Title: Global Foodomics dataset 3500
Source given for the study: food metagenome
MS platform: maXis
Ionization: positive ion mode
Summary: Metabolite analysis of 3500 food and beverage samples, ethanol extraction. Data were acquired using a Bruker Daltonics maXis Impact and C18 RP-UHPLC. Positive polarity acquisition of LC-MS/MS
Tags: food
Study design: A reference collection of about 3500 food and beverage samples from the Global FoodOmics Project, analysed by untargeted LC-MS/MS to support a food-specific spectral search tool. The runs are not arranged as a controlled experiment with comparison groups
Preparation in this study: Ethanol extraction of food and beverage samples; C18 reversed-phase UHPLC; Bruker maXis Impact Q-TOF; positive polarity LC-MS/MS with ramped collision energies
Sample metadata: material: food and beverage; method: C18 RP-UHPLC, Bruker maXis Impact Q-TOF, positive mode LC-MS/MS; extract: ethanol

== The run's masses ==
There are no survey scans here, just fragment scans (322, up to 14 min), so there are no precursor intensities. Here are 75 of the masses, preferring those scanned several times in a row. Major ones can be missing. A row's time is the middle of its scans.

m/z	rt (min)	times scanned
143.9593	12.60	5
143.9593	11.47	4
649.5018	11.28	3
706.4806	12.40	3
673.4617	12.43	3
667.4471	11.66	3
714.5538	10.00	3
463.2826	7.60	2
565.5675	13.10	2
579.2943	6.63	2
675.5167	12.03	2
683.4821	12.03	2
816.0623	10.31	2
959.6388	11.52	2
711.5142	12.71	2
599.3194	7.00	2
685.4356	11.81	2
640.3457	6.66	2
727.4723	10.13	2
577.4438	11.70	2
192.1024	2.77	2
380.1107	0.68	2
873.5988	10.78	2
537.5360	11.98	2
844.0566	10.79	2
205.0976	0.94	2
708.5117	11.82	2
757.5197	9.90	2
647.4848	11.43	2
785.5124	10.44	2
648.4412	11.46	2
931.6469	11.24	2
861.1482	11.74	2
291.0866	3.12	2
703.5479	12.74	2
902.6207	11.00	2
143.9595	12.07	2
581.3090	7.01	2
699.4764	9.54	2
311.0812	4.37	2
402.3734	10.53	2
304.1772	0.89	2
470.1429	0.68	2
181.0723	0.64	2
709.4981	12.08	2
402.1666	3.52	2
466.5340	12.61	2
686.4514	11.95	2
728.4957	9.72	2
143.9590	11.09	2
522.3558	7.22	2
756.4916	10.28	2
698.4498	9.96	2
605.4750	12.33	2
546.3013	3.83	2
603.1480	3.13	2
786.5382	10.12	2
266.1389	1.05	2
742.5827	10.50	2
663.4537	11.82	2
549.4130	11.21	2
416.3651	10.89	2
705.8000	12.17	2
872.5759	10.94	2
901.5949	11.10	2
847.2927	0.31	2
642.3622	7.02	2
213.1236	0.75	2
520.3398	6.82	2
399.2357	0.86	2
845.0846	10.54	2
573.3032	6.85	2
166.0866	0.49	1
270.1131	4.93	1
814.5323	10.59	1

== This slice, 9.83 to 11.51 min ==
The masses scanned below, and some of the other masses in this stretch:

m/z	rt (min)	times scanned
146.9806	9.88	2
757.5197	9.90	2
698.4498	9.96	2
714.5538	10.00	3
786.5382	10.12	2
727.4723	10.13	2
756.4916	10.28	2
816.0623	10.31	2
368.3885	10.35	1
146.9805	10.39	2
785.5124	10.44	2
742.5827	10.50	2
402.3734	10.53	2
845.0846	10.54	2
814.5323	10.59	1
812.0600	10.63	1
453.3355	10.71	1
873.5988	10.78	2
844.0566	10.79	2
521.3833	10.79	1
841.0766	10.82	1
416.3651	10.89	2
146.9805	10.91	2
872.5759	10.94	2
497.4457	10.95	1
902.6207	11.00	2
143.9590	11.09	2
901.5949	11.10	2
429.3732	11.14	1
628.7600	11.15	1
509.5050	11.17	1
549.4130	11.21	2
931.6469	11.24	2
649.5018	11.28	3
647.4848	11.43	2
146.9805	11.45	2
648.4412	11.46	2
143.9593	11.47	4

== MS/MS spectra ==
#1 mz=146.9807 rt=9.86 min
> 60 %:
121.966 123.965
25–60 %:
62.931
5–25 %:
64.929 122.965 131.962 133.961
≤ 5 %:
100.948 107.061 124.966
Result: Likely inorganic or metal-containing ion. (p = 0.80)

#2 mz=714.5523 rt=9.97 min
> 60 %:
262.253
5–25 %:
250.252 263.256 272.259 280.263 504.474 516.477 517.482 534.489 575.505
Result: Tentatively the lipid HexCer 34:2;O3 (C40H75NO9, [M+H]+). (p = 0.53).
Fragment ions: m/z 262.253 C18H32N+; m/z 272.259 C16H34NO2+; m/z 534.489 C34H64NO3+ (loss of C6H12O6); m/z 575.505 C37H67O4+ (loss of C3H9NO5)

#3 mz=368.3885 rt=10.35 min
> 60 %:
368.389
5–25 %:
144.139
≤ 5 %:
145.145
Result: The ion is C24H50NO+. (p = 0.94).
Structure candidates for C24H49NO [M+H]+, most likely first: N-hexadecyloctanamide, CCCCCCCCCCCCCCCCNC(=O)CCCCCCC 0.07; N-hexadecyl-2-propylpentanamide, CCCCCCCCCCCCCCCCNC(=O)C(CCC)CCC 0.03; not listed 0.90
Fragment ions: m/z 144.139 C8H18NO+; m/z 368.389 C24H50NO+ (precursor)

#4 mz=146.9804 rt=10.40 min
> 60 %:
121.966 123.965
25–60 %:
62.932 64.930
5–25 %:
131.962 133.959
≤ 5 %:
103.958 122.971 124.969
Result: Likely inorganic or metal-containing ion. (p = 0.80)

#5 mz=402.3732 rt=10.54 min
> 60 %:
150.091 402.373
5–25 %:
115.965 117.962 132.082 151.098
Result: C27H48NO+; most likely C27H47NO as [M+H]+. No structure assigned. This scan alone may not settle the call. (p = 0.72).
Structure candidates for C27H47NO [M+H]+, most likely first: N-octadecyl-3-phenylpropanamide, CCCCCCCCCCCCCCCCCCNC(=O)CCc1ccccc1 0.13; CCCCCCCCCCCCCCCCCCNC(=O)c1ccc(CC)cc1 (in silico) 0.08; not listed 0.79
Fragment ions: m/z 132.082 C9H10N+; m/z 150.091 C9H12NO+; m/z 402.373 C27H48NO+ (precursor)

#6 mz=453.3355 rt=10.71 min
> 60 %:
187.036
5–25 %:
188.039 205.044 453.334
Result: Tentative composition C28H46NaO3+. Another ion of the same compound would help confirm this. (p = 0.66).
Fragment ions: m/z 187.036 C9H8NaO3+; m/z 453.334 C28H46NaO3+ (precursor)

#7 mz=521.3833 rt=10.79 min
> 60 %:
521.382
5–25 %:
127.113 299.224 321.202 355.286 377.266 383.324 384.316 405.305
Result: Tentative composition C29H54NaO6+. This scan alone may not settle the call.

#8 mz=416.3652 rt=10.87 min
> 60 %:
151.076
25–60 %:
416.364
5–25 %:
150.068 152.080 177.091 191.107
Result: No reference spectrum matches. Tentative formulas, best first: C24H51NO2P+ 0.10.

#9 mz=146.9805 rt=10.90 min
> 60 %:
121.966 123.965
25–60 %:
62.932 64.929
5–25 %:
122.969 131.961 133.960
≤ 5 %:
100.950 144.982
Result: Likely inorganic or metal-containing ion. (p = 0.80)

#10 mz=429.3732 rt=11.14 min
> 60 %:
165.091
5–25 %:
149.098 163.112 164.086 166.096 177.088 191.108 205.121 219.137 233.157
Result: C29H49O2+; most likely C29H48O2 as [M+H]+. No structure assigned. (p = 0.79). Class: Prenol lipids. This scan alone may not settle the call.
Structure candidates for C29H48O2 [M+H]+, most likely first: Cc1c(C)c2c(c(C)c1O)CCC(C)(C=CCC(C)CCCC(C)CCCC(C)C)O2 0.17; Cc1c(C)c2c(c(C)c1O)CCC(C)(CCCC(C)CCCC(C)CCC1CC1C)O2 0.05; C=C(C)C(CCC(C)CCCC(C)C)CCC1(C)CCc2c(C)c(O)c(C)c(C)c2O1 0.04; CCCCCCCCCCCCCC=CCC1(C)CCc2c(C)c(O)c(C)c(C)c2O1 0.03; not listed 0.71
Fragment ions: m/z 149.098 C10H13O+; m/z 163.112 C11H15O+; m/z 165.091 C10H13O2+; m/z 191.108 C12H15O2+

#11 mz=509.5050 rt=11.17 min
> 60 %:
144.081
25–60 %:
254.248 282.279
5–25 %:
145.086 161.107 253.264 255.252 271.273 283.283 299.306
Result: The ion is C32H65N2O2+. This scan alone may not settle the call.

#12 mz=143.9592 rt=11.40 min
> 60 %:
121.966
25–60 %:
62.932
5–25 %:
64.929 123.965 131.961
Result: Likely inorganic or metal-containing ion. (p = 0.80)

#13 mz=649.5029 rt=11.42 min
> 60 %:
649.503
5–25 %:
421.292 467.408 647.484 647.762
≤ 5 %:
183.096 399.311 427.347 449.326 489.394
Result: Tentative composition C37H70NaO7+. Another ion of the same compound would help confirm this.

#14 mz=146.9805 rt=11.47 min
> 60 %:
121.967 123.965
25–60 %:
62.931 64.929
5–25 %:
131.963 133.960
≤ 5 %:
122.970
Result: Likely inorganic or metal-containing ion. (p = 0.80)

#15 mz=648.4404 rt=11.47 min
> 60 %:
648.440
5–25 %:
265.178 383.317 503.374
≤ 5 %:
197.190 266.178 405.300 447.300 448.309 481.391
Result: Tentative composition C39H63NNaO3S+. This scan alone may not settle the call. (p = 0.60).
Fragment ions: m/z 265.178 C14H26NaO3+; m/z 383.317 C24H42NNaO+•; m/z 405.300 C26H40NNaO+•; m/z 481.391 C30H52NNaO2+•; m/z 503.374 C35H51S+; m/z 648.440 C39H63NNaO3S+ (precursor)

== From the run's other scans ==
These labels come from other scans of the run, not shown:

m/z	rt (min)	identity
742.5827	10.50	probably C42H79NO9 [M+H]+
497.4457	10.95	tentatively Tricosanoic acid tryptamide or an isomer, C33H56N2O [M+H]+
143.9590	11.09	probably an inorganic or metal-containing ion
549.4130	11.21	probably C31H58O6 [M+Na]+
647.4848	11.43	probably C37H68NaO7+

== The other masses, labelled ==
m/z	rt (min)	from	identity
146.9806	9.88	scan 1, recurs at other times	probably an inorganic or metal-containing ion (perhaps background, or a peak's tail)
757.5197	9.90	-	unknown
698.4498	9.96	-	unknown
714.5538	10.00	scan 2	tentatively HexCer 34:2;O3, C40H75NO9 [M+H]+
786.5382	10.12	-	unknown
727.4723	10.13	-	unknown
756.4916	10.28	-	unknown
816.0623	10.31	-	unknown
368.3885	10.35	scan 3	C24H50NO+
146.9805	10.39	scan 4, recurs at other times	probably an inorganic or metal-containing ion (perhaps background, or a peak's tail)
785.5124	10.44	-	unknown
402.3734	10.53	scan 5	probably C27H47NO [M+H]+
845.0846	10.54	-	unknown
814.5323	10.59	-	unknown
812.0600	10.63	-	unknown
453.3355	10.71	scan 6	tentatively C28H46NaO3+
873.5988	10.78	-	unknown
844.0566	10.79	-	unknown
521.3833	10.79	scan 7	tentatively C29H54NaO6+
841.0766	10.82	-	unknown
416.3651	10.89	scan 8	unknown
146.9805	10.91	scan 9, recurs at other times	probably an inorganic or metal-containing ion (perhaps background, or a peak's tail)
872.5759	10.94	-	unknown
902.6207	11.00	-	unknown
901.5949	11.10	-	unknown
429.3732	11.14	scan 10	probably C29H48O2 [M+H]+
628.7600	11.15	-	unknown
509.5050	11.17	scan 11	probably C32H65N2O2+
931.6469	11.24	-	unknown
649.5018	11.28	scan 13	tentatively C37H70NaO7+
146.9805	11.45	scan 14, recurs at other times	probably an inorganic or metal-containing ion (perhaps background, or a peak's tail)
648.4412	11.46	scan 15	tentatively C39H63NNaO3S+
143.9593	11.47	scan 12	probably an inorganic or metal-containing ion